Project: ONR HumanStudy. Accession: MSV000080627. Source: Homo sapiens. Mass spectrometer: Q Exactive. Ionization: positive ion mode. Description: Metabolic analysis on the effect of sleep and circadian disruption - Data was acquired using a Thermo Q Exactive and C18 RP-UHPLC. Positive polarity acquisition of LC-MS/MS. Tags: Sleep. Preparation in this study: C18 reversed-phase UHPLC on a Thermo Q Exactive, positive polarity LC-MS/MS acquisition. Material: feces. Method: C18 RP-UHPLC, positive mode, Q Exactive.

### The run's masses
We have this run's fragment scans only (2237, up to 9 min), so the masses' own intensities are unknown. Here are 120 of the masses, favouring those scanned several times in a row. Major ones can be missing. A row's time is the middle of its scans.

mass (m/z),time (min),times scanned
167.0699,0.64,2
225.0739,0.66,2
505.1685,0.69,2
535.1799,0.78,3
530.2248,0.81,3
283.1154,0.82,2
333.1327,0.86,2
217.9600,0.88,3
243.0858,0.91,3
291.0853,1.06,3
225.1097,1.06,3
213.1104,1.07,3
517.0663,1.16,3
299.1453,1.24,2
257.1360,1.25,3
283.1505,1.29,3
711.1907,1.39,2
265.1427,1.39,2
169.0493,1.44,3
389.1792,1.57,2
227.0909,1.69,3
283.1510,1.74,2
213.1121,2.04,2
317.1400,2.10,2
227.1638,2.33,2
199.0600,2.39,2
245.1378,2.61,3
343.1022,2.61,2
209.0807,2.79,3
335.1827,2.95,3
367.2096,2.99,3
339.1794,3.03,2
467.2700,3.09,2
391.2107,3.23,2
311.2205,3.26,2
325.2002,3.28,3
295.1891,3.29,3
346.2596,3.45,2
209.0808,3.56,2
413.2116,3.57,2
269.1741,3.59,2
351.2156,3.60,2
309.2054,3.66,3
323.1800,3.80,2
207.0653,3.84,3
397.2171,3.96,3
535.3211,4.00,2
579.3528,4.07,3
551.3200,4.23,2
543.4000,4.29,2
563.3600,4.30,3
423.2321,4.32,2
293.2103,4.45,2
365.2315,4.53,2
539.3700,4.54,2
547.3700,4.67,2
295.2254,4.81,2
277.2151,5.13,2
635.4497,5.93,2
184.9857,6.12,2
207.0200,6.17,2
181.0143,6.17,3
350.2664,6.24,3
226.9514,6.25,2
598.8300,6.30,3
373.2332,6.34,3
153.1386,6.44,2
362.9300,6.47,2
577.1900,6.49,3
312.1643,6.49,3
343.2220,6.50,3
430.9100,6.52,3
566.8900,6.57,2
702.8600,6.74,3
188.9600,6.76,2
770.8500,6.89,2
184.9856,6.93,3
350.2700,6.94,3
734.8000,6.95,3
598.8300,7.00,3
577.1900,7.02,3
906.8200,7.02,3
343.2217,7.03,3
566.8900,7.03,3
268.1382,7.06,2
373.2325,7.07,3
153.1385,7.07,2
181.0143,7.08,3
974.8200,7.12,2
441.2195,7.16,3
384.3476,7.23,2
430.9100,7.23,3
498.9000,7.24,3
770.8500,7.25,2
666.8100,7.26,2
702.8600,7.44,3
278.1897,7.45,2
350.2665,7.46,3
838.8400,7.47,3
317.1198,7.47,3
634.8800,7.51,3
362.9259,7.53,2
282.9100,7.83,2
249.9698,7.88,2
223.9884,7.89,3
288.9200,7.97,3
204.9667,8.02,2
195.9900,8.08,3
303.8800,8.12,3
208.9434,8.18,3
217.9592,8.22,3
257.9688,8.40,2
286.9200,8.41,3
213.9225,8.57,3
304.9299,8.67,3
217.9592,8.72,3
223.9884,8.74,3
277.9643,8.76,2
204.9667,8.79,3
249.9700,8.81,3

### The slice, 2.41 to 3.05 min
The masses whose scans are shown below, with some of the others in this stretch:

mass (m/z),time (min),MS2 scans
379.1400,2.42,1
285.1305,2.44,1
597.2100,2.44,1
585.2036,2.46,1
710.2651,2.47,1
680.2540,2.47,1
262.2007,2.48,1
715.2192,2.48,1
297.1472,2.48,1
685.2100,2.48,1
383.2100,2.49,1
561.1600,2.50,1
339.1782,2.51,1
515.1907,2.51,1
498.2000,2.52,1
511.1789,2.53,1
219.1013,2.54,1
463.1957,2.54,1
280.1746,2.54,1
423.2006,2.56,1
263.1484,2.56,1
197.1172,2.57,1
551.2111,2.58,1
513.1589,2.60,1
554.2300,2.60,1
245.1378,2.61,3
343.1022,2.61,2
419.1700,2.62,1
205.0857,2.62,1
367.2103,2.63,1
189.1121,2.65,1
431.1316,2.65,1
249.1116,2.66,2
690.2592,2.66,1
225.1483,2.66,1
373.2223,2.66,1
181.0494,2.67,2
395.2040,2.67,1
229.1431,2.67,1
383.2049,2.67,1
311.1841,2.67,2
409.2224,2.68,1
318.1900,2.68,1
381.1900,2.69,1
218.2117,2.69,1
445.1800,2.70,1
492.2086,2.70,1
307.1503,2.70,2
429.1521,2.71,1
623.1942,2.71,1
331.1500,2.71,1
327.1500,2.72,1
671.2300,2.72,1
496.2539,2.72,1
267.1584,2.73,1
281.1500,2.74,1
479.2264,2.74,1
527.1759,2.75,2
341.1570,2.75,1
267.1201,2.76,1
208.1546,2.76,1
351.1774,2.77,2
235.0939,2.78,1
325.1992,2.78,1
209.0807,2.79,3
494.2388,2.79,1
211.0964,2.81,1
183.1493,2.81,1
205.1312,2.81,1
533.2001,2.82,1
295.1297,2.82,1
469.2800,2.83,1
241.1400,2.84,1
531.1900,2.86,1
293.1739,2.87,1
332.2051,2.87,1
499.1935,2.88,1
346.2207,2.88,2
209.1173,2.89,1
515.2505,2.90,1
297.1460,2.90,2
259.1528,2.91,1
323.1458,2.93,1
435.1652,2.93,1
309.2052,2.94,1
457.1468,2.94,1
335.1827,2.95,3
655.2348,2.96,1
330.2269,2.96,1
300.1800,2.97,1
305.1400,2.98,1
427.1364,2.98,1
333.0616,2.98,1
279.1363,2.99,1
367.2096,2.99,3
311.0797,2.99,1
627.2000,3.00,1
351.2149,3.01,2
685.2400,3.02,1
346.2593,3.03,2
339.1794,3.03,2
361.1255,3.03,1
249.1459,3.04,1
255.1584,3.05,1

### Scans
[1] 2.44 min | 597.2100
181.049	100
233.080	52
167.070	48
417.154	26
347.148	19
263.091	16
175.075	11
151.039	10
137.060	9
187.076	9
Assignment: [M+H]+ of C28H36O14; a weak lead is COc1cc(C(=O)C2COC(c3cc(OC)c(OC4OC(CO)C(O)C(O)C4O)c(OC)c3)C2CO)cc(OC)c1O or something close to it.
Peak formulas, by exact mass:
- m/z 137.060 C8H9O2+
- m/z 151.039 C8H7O3+
- m/z 167.070 C9H11O3+
- m/z 175.075 C11H11O2+
- m/z 181.049 C9H9O4+
- m/z 187.076 C12H11O2+
- m/z 233.080 C13H13O4+
- m/z 263.091 C14H15O5+
- m/z 347.148 C19H23O6+
- m/z 417.154 C22H25O8+

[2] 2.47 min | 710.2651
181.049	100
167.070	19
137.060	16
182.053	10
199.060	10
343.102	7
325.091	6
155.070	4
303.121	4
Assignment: Ion C33H44NO16+, likely [M+NH4]+ of C33H40O16; structure open.
Peak formulas, by exact mass:
- m/z 137.060 C8H9O2+
- m/z 167.070 C9H11O3+
- m/z 181.049 C9H9O4+
- m/z 199.060 C9H11O5+
- m/z 325.091 C15H17O8+
- m/z 343.102 C15H19O9+

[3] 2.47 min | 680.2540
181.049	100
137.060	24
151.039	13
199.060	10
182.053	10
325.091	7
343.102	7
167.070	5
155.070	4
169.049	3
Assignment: Ion C32H42NO15+, likely [M+NH4]+ of C32H38O15; structure open.
Peak formulas, by exact mass:
- m/z 137.060 C8H9O2+
- m/z 151.039 C8H7O3+
- m/z 167.070 C9H11O3+
- m/z 181.049 C9H9O4+
- m/z 199.060 C9H11O5+
- m/z 325.091 C15H17O8+
- m/z 343.102 C15H19O9+

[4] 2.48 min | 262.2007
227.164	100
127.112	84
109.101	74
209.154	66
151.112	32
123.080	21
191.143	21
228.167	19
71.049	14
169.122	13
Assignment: Ion C13H28NO4+, likely [M+NH4]+ of C13H24O4; structure open.
Peak formulas, by exact mass:
- m/z 71.049 C4H7O+
- m/z 109.101 C8H13+
- m/z 127.112 C8H15O+
- m/z 151.112 C10H15O+
- m/z 169.122 C10H17O2+
- m/z 191.143 C13H19O+
- m/z 209.154 C13H21O2+ loss of 2 H2O + NH3
- m/z 227.164 C13H23O3+ loss of H2O + NH3
Structure candidates for C13H24O4 [M+NH4]+, most likely first:
- CC(=O)CCC(O)C1(C)CCC(C(C)(C)O)O1, p=11%
- something else, p=89%

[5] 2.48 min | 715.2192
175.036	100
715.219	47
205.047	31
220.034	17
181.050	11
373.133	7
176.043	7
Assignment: Elutes with scan 2, and together they fit one molecule, C33H40O16, as [M+NH4]+ there and [M+Na]+ here. So this ion is probably C33H40NaO16+.
Peak formulas, by exact mass:
- m/z 175.036 C8H8NaO3+
- m/z 181.050 C9H9O4+
- m/z 205.047 C9H10NaO4+
- m/z 373.133 C13H25O12+
- m/z 715.219 C33H40NaO16+ precursor

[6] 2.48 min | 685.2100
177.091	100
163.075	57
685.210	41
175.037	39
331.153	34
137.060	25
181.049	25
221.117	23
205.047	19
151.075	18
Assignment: Elutes with scan 3, and the two masses fit one molecule, C32H38O15, as [M+NH4]+ there and [M+Na]+ here. The ion is then C32H38NaO15+.
Peak formulas, by exact mass:
- m/z 137.060 C8H9O2+
- m/z 151.075 C9H11O2+
- m/z 163.075 C10H11O2+
- m/z 175.037 C8H8NaO3+
- m/z 177.091 C11H13O2+
- m/z 181.049 C9H9O4+
- m/z 205.047 C9H10NaO4+
- m/z 685.210 C32H38NaO15+ precursor

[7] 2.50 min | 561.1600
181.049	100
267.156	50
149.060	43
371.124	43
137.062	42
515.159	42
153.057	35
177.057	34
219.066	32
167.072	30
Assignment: Formula: undetermined. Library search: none.

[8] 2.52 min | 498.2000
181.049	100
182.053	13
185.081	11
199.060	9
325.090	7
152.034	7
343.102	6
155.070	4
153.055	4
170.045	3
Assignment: Ion C23H32NO11+, likely [M+NH4]+ of C23H28O11; structure open.
Peak formulas, by exact mass:
- m/z 152.034 C7H6NO3+
- m/z 181.049 C9H9O4+
- m/z 185.081 C9H13O4+
- m/z 199.060 C9H11O5+
- m/z 325.090 C15H17O8+
- m/z 343.102 C15H19O9+
Structure candidates for C23H28O11 [M+NH4]+, most likely first:
- COc1cc(C(=O)OCC2OC(Oc3cc(C)c(O)cc3C)C(O)C(O)C2O)cc(OC)c1O, p=7%
- COc1cc(C(=O)OCC2OC(OCCc3ccc(O)cc3)C(O)C(O)C2O)cc(OC)c1O, p=3%
- something else, p=90%

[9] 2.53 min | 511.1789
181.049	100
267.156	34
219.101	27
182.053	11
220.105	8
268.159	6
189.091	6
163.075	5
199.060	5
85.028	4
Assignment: Composition C24H31O12+; not identified further.
Peak formulas, by exact mass:
- m/z 163.075 C10H11O2+
- m/z 181.049 C9H9O4+
- m/z 189.091 C12H13O2+
- m/z 199.060 C9H11O5+
- m/z 219.101 C13H15O3+

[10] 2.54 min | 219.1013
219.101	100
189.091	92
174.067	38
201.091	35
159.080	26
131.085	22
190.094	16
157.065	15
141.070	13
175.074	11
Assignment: Composition C13H15O3+; not identified further.
Peak formulas, by exact mass:
- m/z 131.085 C10H11+ loss of C3H4O3
- m/z 141.070 C11H9+ loss of C2H6O3
- m/z 157.065 C11H9O+ loss of C2H6O2
- m/z 159.080 C11H11O+ loss of C2H4O2
- m/z 175.074 C11H11O2+ loss of C2H4O
- m/z 189.091 C12H13O2+ loss of CH2O
- m/z 201.091 C13H13O2+ loss of H2O
- m/z 219.101 C13H15O3+ precursor

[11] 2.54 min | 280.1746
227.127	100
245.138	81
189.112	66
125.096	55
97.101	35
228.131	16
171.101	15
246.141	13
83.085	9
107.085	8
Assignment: Ion C12H26NO6+, likely [M+NH4]+ of C12H22O6; structure open.
Peak formulas, by exact mass:
- m/z 83.085 C6H11+
- m/z 97.101 C7H13+
- m/z 107.085 C8H11+
- m/z 171.101 C9H15O3+
- m/z 189.112 C9H17O4+ loss of C3H9NO2
- m/z 227.127 C12H19O4+ loss of 2 H2O + NH3
- m/z 245.138 C12H21O5+ loss of H2O + NH3

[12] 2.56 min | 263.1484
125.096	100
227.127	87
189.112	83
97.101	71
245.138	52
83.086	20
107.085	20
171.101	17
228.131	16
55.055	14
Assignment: Elutes with scan 11, and the two masses fit one molecule, C12H22O6, as [M+NH4]+ there and [M+H]+ here. Tentative: MG 9:1;O2 (C12H22O6, [M+H]+).
Peak formulas, by exact mass:
- m/z 55.055 C4H7+
- m/z 83.086 C6H11+
- m/z 97.101 C7H13+
- m/z 107.085 C8H11+
- m/z 171.101 C9H15O3+ loss of C3H8O3
- m/z 189.112 C9H17O4+ loss of C3H6O2
- m/z 227.127 C12H19O4+ loss of 2 H2O
- m/z 245.138 C12H21O5+ loss of H2O

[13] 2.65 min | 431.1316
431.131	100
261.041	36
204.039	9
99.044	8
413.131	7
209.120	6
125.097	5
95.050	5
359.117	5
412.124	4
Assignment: Formula: undetermined. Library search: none.

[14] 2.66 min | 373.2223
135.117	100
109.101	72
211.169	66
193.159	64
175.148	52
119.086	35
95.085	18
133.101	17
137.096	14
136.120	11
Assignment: Ion C19H33O7+, likely [M+H]+ of C19H32O7; structure open.
Peak formulas, by exact mass:
- m/z 95.085 C7H11+
- m/z 109.101 C8H13+
- m/z 119.086 C9H11+
- m/z 133.101 C10H13+
- m/z 135.117 C10H15+
- m/z 137.096 C9H13O+
- m/z 175.148 C13H19+
- m/z 193.159 C13H21O+
- m/z 211.169 C13H23O2+
Structure candidates for C19H32O7 [M+H]+, most likely first:
- CC1=CC(=O)CC(C)(C)C1CCC(C)OC1OC(CO)C(O)C(O)C1O, p=12%
- something else, p=88%

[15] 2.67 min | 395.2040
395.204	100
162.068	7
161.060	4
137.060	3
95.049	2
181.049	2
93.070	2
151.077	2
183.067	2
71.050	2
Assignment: Elutes with scan 14, and the two masses fit one molecule, C19H32O7, as [M+H]+ there and [M+Na]+ here. [M+Na]+ of C19H32O7; a weak lead is Megastigm-5-en-4-one 9-glucoside, CC1=C(CCC(C)OC2OC(CO)C(O)C(O)C2O)C(C)(C)CCC1=O or something close to it. Another ion of the same compound would help confirm this.
Peak formulas, by exact mass:
- m/z 71.050 C4H7O+
- m/z 93.070 C7H9+
- m/z 95.049 C6H7O+
- m/z 137.060 C8H9O2+
- m/z 161.060 C10H9O2+
- m/z 181.049 C9H9O4+
- m/z 395.204 C19H32NaO7+ precursor

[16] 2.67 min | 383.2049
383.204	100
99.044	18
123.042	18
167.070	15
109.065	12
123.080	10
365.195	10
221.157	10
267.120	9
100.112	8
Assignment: Tentative composition C20H31O7+. A better scan would help confirm this.
Peak formulas, by exact mass:
- m/z 99.044 C5H7O2+
- m/z 109.065 C7H9O+
- m/z 167.070 C9H11O3+
- m/z 365.195 C20H29O6+ loss of H2O
- m/z 383.204 C20H31O7+ precursor

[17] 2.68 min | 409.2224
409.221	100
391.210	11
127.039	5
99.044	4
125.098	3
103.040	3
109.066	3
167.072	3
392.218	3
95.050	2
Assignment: Ion C20H34NaO7+, likely [M+Na]+ of C20H34O7; structure open.
Peak formulas, by exact mass:
- m/z 95.050 C6H7O+
- m/z 99.044 C5H7O2+
- m/z 103.040 C4H7O3+
- m/z 109.066 C7H9O+
- m/z 127.039 C6H7O3+
- m/z 391.210 C20H32NaO6+ loss of H2O
- m/z 409.221 C20H34NaO7+ precursor

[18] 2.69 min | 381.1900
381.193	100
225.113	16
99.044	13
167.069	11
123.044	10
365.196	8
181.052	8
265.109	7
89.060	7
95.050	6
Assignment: Low-mass fragments fit 89.060 C4H9O2+. Commonly read as 89.060 (polyethylene glycol unit), though other structures fit. Formula: undetermined. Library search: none.

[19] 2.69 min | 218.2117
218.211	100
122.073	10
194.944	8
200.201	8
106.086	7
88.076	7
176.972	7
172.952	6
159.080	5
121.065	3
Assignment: Tentative composition C12H28NO2+.

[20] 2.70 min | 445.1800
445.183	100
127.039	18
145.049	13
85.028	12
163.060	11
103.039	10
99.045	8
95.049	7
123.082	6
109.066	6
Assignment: Tentative composition C22H30NaO8+. Another ion of the same compound would help confirm this.
Peak formulas, by exact mass:
- m/z 85.028 C4H5O2+
- m/z 95.049 C6H7O+
- m/z 99.045 C5H7O2+
- m/z 103.039 C4H7O3+
- m/z 109.066 C7H9O+
- m/z 127.039 C6H7O3+
- m/z 145.049 C6H9O4+
- m/z 163.060 C6H11O5+
- m/z 445.183 C22H30NaO8+ precursor

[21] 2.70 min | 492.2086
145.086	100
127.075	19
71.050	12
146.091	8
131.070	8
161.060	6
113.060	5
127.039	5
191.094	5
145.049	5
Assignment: Ion C21H34NO12+, likely [M+NH4]+ of C21H30O12; structure open.
Peak formulas, by exact mass:
- m/z 71.050 C4H7O+
- m/z 113.060 C6H9O2+
- m/z 127.039 C6H7O3+
- m/z 127.075 C7H11O2+
- m/z 131.070 C6H11O3+
- m/z 145.049 C6H9O4+
- m/z 145.086 C7H13O3+
- m/z 161.060 C10H9O2+

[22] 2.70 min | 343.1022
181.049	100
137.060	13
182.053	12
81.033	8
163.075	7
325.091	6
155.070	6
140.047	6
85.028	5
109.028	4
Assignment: [M+H-H2O]+ of C15H20O10; a weak lead is COc1cc(C(=O)OCC2OC(O)C(O)C(O)C2O)cc(OC)c1O or something close to it.
Peak formulas, by exact mass:
- m/z 81.033 C5H5O+
- m/z 85.028 C4H5O2+
- m/z 109.028 C6H5O2+
- m/z 137.060 C8H9O2+
- m/z 155.070 C8H11O3+
- m/z 163.075 C10H11O2+
- m/z 181.049 C9H9O4+
- m/z 325.091 C15H17O8+ loss of H2O

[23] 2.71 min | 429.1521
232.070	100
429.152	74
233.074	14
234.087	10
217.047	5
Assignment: Tentatively COc1cc(C(O)C(CO)Oc2c(OC)cc(C=CCO)cc2OC)ccc1O (C21H26O8, [M+Na]+).
Peak formulas, by exact mass:
- m/z 217.047 C10H10NaO4+
- m/z 429.152 C21H26NaO8+ precursor
Structure candidates for C21H26O8 [M+Na]+, most likely first:
- COc1cc(C(O)C(CO)Oc2c(OC)cc(C=CCO)cc2OC)ccc1O, p=59%
- COc1ccc(C(O)C(CO)Oc2c(OC)cc(C=CCO)cc2OC)cc1O, p=4%
- something else, p=37%

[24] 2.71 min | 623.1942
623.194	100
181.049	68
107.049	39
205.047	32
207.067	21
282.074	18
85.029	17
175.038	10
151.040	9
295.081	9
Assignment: Tentative composition C27H36NaO15+. Another ion of the same compound would help confirm this.
Peak formulas, by exact mass:
- m/z 85.029 C4H5O2+
- m/z 107.049 C7H7O+
- m/z 151.040 C8H7O3+
- m/z 175.038 C10H7O3+
- m/z 181.049 C9H9O4+
- m/z 623.194 C27H36NaO15+ precursor

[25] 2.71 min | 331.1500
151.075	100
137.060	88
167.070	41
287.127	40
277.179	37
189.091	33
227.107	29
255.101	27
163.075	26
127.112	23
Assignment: Tentative composition C19H23O5+. A better scan would help confirm this.
Peak formulas, by exact mass:
- m/z 127.112 C8H15O+
- m/z 137.060 C8H9O2+
- m/z 151.075 C9H11O2+
- m/z 163.075 C10H11O2+
- m/z 167.070 C9H11O3+
- m/z 189.091 C12H13O2+
- m/z 227.107 C15H15O2+
- m/z 255.101 C16H15O3+ loss of C3H8O2
- m/z 287.127 C17H19O4+ loss of C2H4O

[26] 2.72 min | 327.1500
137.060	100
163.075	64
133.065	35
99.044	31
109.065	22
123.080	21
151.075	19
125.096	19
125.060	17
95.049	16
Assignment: Formula candidates: C19H20FN2O2+ 0.86. If right, neutral C19H19FN2O2, [M+H]+. If C19H20FN2O2+: assigned ions: 163.075 C10H11O2+, 151.075 C9H11O2+, 137.060 C8H9O2+, 125.060 C7H9O2+, 99.044 C5H7O2+. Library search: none.

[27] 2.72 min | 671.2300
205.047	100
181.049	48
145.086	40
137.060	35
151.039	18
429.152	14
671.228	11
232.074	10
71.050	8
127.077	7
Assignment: Low-mass fragments fit 127.077 C7H11O2+. Formula candidates: C29H39N2O16+ 0.13. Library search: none.

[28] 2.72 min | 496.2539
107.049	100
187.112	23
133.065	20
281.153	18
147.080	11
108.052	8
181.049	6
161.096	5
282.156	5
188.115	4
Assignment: [M+NH4]+ of C25H34O9; a weak lead is OCC1OC(OC(CCc2ccc(O)cc2)CC(O)CCc2ccc(O)cc2)C(O)C(O)C1O or something close to it.
Peak formulas, by exact mass:
- m/z 107.049 C7H7O+
- m/z 133.065 C9H9O+
- m/z 147.080 C10H11O+
- m/z 161.096 C11H13O+
- m/z 181.049 C9H9O4+
- m/z 187.112 C13H15O+

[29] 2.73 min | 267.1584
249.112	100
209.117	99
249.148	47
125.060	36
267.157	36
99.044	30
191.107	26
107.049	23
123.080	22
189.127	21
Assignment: Composition C15H23O4+; not identified further.
Peak formulas, by exact mass:
- m/z 99.044 C5H7O2+
- m/z 107.049 C7H7O+
- m/z 125.060 C7H9O2+
- m/z 189.127 C13H17O+ loss of C2H6O3
- m/z 191.107 C12H15O2+ loss of C3H8O2
- m/z 209.117 C12H17O3+ loss of C3H6O
- m/z 249.148 C15H21O3+ loss of H2O
- m/z 267.157 C15H23O4+ precursor

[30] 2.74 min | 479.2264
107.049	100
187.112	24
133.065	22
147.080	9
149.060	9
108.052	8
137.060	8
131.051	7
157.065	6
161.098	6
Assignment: Appears at about the same time as scan 28, and the two masses fit one molecule, C25H34O9, as [M+NH4]+ there and [M+H]+ here. [M+H]+ of C25H34O9; a weak lead is OCC1OC(OC(CCc2ccc(O)cc2)CC(O)CCc2ccc(O)cc2)C(O)C(O)C1O or something close to it.
Peak formulas, by exact mass:
- m/z 107.049 C7H7O+
- m/z 133.065 C9H9O+
- m/z 137.060 C8H9O2+
- m/z 147.080 C10H11O+
- m/z 149.060 C9H9O2+
- m/z 157.065 C11H9O+
- m/z 187.112 C13H15O+

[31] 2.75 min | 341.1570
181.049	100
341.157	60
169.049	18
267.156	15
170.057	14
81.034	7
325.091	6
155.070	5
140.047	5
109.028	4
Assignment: Tentative composition C15H26NaO7+. Another ion of the same compound would help confirm this.
Peak formulas, by exact mass:
- m/z 81.034 C5H5O+
- m/z 109.028 C6H5O2+
- m/z 155.070 C8H11O3+
- m/z 169.049 C8H9O4+
- m/z 181.049 C9H9O4+
- m/z 267.156 C13H24NaO4+ loss of C2H2O3
- m/z 341.157 C15H26NaO7+ precursor

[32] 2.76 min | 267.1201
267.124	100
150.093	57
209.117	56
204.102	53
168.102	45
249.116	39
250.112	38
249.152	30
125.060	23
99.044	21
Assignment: Tentative composition C14H19O5+. A better scan would help confirm this.
Peak formulas, by exact mass:
- m/z 99.044 C5H7O2+
- m/z 125.060 C7H9O2+
- m/z 209.117 C12H17O3+ loss of C2H2O2
- m/z 267.124 C14H19O5+ precursor

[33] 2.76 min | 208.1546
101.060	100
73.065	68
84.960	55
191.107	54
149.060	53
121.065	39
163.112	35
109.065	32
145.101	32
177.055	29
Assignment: Ion C9H22NO4+, likely [M+NH4]+ of C9H18O4; structure open. Some main peaks are unassigned, so the spectrum may be mixed.

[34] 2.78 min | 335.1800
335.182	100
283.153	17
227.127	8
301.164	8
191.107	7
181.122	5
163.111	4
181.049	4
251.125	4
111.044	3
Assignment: Ion C17H28NaO5+, likely [M+Na]+ of C17H28O5; structure open. A better scan would help confirm this.
Peak formulas, by exact mass:
- m/z 111.044 C6H7O2+
- m/z 163.111 C11H15O+
- m/z 181.049 C9H9O4+
- m/z 181.122 C11H17O2+
- m/z 191.107 C12H15O2+
- m/z 335.182 C17H28NaO5+ precursor

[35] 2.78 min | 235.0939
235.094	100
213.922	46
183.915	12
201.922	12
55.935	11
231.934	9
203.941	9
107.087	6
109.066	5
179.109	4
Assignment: Composition C8H15N2O6+; not identified further. A better scan would help confirm this.

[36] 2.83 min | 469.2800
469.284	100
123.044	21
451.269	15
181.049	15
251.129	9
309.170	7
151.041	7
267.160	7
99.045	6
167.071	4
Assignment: Tentative composition C25H41O8+.
Peak formulas, by exact mass:
- m/z 99.045 C5H7O2+
- m/z 123.044 C7H7O2+
- m/z 167.071 C9H11O3+
- m/z 181.049 C9H9O4+
- m/z 251.129 C14H19O4+
- m/z 267.160 C15H23O4+
- m/z 309.170 C17H25O5+
- m/z 451.269 C25H39O7+ loss of H2O
- m/z 469.284 C25H41O8+ precursor

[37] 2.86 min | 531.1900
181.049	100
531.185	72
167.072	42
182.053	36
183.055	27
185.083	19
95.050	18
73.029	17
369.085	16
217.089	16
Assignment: Tentative composition C25H32NaO11+.
Peak formulas, by exact mass:
- m/z 73.029 C3H5O2+
- m/z 95.050 C6H7O+
- m/z 181.049 C9H9O4+
- m/z 369.085 C16H17O10+
- m/z 531.185 C25H32NaO11+ precursor

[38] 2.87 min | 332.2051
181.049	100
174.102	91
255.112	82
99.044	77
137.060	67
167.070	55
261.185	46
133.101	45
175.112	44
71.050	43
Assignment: Ion C16H30NO6+, likely [M+NH4]+ of C16H26O6; structure open. A better scan would help confirm this.
Peak formulas, by exact mass:
- m/z 71.050 C4H7O+
- m/z 99.044 C5H7O2+
- m/z 133.101 C10H13+
- m/z 137.060 C8H9O2+
- m/z 167.070 C9H11O3+
- m/z 175.112 C12H15O+
- m/z 181.049 C9H9O4+

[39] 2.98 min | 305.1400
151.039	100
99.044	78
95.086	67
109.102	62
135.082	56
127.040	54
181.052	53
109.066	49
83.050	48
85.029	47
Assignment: Low-mass fragments fit 109.102 C8H13+, 95.086 C7H11+, 85.029 C4H5O2+. Formula candidates: C14H25O5S+ 0.11. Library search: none.

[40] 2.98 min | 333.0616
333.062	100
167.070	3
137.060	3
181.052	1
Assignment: [M+Na]+ of C12H14N4O4S, probably Sulfadimethoxine, COc1cc(NS(=O)(=O)c2ccc(N)cc2)nc(OC)n1. Another ion of the same compound would help confirm this.
Peak formulas, by exact mass:
- m/z 137.060 C8H9O2+
- m/z 167.070 C9H11O3+
- m/z 333.062 C12H14N4NaO4S+ precursor

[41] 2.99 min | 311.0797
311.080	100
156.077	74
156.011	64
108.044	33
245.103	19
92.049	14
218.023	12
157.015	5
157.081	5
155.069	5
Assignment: Comes out with scan 40, and the two masses fit one molecule, C12H14N4O4S, as [M+Na]+ there and [M+H]+ here. C12H14N4O4S, seen as [M+H]+. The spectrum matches Sulfadimethoxine, COc1cc(NS(=O)(=O)c2ccc(N)cc2)nc(OC)n1 (MSI level 2). Ambiguous: Sulfadoxine (COc1ncnc(NS(=O)(=O)c2ccc(N)cc2)c1OC) fits too.
Peak formulas, by exact mass:
- m/z 92.049 C6H6N+
- m/z 108.044 C6H6NO+
- m/z 156.011 C6H6NO2S+
- m/z 156.077 C6H10N3O2+
- m/z 218.023 C6H8N3O4S+ loss of C6H7N
- m/z 245.103 C12H13N4O2+ loss of H2O2S
- m/z 311.080 C12H15N4O4S+ precursor

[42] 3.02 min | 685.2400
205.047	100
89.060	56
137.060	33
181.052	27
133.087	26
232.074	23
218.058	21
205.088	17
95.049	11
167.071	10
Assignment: Low-mass fragments fit 89.060 C4H9O2+. Commonly read as 89.060 (polyethylene glycol unit), though other structures fit. Formula: undetermined. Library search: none.

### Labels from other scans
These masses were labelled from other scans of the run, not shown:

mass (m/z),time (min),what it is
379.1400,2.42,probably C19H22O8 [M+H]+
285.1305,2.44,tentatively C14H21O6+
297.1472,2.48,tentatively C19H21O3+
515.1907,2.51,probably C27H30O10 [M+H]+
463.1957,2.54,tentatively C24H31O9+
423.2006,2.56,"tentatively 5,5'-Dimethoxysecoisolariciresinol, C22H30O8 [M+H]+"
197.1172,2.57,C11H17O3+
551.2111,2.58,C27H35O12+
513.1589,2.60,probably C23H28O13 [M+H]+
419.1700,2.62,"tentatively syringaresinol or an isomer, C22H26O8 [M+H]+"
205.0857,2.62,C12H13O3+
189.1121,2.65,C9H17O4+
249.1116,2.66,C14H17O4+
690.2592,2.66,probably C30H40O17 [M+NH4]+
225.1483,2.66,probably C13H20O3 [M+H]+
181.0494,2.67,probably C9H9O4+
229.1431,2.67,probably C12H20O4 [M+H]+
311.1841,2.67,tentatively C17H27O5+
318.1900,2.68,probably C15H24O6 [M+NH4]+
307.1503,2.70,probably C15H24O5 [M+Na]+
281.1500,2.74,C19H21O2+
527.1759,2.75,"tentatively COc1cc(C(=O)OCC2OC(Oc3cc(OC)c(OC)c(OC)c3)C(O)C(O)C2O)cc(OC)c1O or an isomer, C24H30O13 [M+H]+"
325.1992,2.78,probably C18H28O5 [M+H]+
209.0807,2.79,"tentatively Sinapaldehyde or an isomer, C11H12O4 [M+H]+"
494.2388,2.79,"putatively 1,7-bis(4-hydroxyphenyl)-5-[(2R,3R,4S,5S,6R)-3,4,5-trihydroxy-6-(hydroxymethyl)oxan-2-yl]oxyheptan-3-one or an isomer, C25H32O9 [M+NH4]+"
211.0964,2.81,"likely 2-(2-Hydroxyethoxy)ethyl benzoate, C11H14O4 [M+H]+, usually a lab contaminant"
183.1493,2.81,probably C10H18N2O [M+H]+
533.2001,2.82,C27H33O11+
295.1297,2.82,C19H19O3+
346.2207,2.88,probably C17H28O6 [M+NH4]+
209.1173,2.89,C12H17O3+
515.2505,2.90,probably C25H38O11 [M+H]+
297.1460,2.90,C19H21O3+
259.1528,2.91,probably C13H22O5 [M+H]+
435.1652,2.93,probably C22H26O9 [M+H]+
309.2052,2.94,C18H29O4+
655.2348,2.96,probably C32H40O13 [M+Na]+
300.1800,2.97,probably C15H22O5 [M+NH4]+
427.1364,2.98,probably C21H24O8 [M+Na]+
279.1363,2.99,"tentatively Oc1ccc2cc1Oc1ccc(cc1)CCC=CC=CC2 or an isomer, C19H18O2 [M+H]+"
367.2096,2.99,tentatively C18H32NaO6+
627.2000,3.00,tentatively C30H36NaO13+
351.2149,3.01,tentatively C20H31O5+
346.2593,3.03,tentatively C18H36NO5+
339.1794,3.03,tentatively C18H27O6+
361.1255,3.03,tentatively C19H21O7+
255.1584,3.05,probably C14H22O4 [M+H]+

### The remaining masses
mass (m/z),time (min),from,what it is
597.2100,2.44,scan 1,"tentatively COc1cc(C(=O)C2COC(c3cc(OC)c(OC4OC(CO)C(O)C(O)C4O)c(OC)c3)C2CO)cc(OC)c1O or an isomer, C28H36O14 [M+H]+"
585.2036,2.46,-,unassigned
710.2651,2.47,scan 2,probably C33H40O16 [M+NH4]+
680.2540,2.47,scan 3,probably C32H38O15 [M+NH4]+
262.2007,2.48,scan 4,probably C13H24O4 [M+NH4]+
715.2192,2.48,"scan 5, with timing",probably [M+Na]+ of the molecule that gives 710.2651 (C33H40O16)
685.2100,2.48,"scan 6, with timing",probably [M+Na]+ of the molecule that gives 680.2540 (C32H38O15)
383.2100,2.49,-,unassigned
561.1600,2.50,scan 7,unassigned
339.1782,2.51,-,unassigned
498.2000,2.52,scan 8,probably C23H28O11 [M+NH4]+
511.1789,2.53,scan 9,C24H31O12+
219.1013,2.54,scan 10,C13H15O3+
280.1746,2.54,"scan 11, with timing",probably [M+NH4]+ of the molecule that gives 263.1484 (tentatively MG 9:1;O2 or an isomer)
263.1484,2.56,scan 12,"tentatively MG 9:1;O2 or an isomer, C12H22O6 [M+H]+"
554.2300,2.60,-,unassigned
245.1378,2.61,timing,probably [M+H-H2O]+ of the molecule that gives 263.1484 (tentatively MG 9:1;O2 or an isomer)
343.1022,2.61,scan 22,"tentatively COc1cc(C(=O)OCC2OC(O)C(O)C(O)C2O)cc(OC)c1O or an isomer, C15H20O10 [M+H-H2O]+"
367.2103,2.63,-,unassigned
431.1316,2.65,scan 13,unassigned
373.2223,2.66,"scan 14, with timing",probably [M+H]+ of the molecule that gives 395.2040 (tentatively Megastigm-5-en-4-one 9-glucoside or an isomer)
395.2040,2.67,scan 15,"tentatively Megastigm-5-en-4-one 9-glucoside or an isomer, C19H32O7 [M+Na]+"
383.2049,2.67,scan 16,tentatively C20H31O7+
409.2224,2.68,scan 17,probably C20H34O7 [M+Na]+
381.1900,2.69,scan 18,unassigned
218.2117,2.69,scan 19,tentatively C12H28NO2+
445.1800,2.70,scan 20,tentatively C22H30NaO8+
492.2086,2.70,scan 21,probably C21H30O12 [M+NH4]+
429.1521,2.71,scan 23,"tentatively COc1cc(C(O)C(CO)Oc2c(OC)cc(C=CCO)cc2OC)ccc1O, C21H26O8 [M+Na]+"
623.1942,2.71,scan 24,tentatively C27H36NaO15+
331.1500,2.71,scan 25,tentatively C19H23O5+
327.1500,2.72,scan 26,unassigned
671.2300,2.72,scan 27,unassigned
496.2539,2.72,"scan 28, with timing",probably [M+NH4]+ of the molecule that gives 479.2264 (C25H34O9)
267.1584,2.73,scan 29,C15H23O4+
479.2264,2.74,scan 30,"tentatively OCC1OC(OC(CCc2ccc(O)cc2)CC(O)CCc2ccc(O)cc2)C(O)C(O)C1O or an isomer, C25H34O9 [M+H]+"
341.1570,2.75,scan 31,tentatively C15H26NaO7+
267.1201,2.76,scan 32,tentatively C14H19O5+
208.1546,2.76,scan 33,probably C9H18O4 [M+NH4]+ (the spectrum may be mixed)
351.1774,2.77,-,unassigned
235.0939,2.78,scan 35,probably C8H15N2O6+
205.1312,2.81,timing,probably [M+Na]+ of the molecule that gives 183.1493 (C10H18N2O)
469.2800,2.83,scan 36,tentatively C25H41O8+
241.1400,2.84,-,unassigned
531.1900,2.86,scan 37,tentatively C25H32NaO11+
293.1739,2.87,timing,probably [M+H-2H2O]+ of the molecule that gives 346.2207 (C17H28O6)
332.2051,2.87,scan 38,probably C16H26O6 [M+NH4]+
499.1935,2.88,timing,probably [M+Na]+ of the molecule that gives 494.2388 (C25H32O9)
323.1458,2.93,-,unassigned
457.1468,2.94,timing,probably [M+Na]+ of the molecule that gives 435.1652 (C22H26O9)
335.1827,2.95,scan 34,probably C17H28O5 [M+Na]+
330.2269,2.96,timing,probably [M+NH4]+ of the molecule that gives 335.1827 (C17H28O5)
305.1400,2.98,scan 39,unassigned
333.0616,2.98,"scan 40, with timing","probably [M+Na]+ of the molecule that gives 311.0797 (putatively Sulfadimethoxine or an isomer), often an added standard"
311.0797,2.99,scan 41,"putatively Sulfadimethoxine or an isomer, C12H14N4O4S [M+H]+, often an added standard"
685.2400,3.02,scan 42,unassigned
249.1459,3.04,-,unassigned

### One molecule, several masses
- At 2.47 min, 2 masses probably come from one molecule, C33H40O16: 710.2651 [M+NH4]+ and 715.2192 [M+Na]+.
- At 2.47 min, 2 masses probably come from one molecule, C32H38O15: 680.2540 [M+NH4]+ and 685.2100 [M+Na]+.
- At 2.56 min, 3 masses probably come from one molecule, tentatively MG 9:1;O2 or an isomer (C12H22O6): 263.1484 [M+H]+, 280.1746 [M+NH4]+ and 245.1378 [M+H-H2O]+.
- At 2.67 min, 2 masses probably come from one molecule, tentatively Megastigm-5-en-4-one 9-glucoside or an isomer (C19H32O7): 395.2040 [M+Na]+ and 373.2223 [M+H]+.
- At 2.74 min, 2 masses probably come from one molecule, tentatively OCC1OC(OC(CCc2ccc(O)cc2)CC(O)CCc2ccc(O)cc2)C(O)C(O)C1O or an isomer (C25H34O9): 479.2264 [M+H]+ and 496.2539 [M+NH4]+.
- At 2.79 min, 2 masses probably come from one molecule, putatively 1,7-bis(4-hydroxyphenyl)-5-[(2R,3R,4S,5S,6R)-3,4,5-trihydroxy-6-(hydroxymethyl)oxan-2-yl]oxyheptan-3-one or an isomer (C25H32O9): 494.2388 [M+NH4]+ and 499.1935 [M+Na]+.
- At 2.81 min, 2 masses probably come from one molecule, C10H18N2O: 183.1493 [M+H]+ and 205.1312 [M+Na]+.
- At 2.88 min, 2 masses probably come from one molecule, C17H28O6: 346.2207 [M+NH4]+ and 293.1739 [M+H-2H2O]+.
- At 2.93 min, 2 masses probably come from one molecule, C22H26O9: 435.1652 [M+H]+ and 457.1468 [M+Na]+.
- At 2.95 min, 2 masses probably come from one molecule, C17H28O5: 335.1827 [M+Na]+ and 330.2269 [M+NH4]+.
- At 2.99 min, 2 masses probably come from one molecule, putatively Sulfadimethoxine or an isomer (C12H14N4O4S), often an added standard: 311.0797 [M+H]+ and 333.0616 [M+Na]+.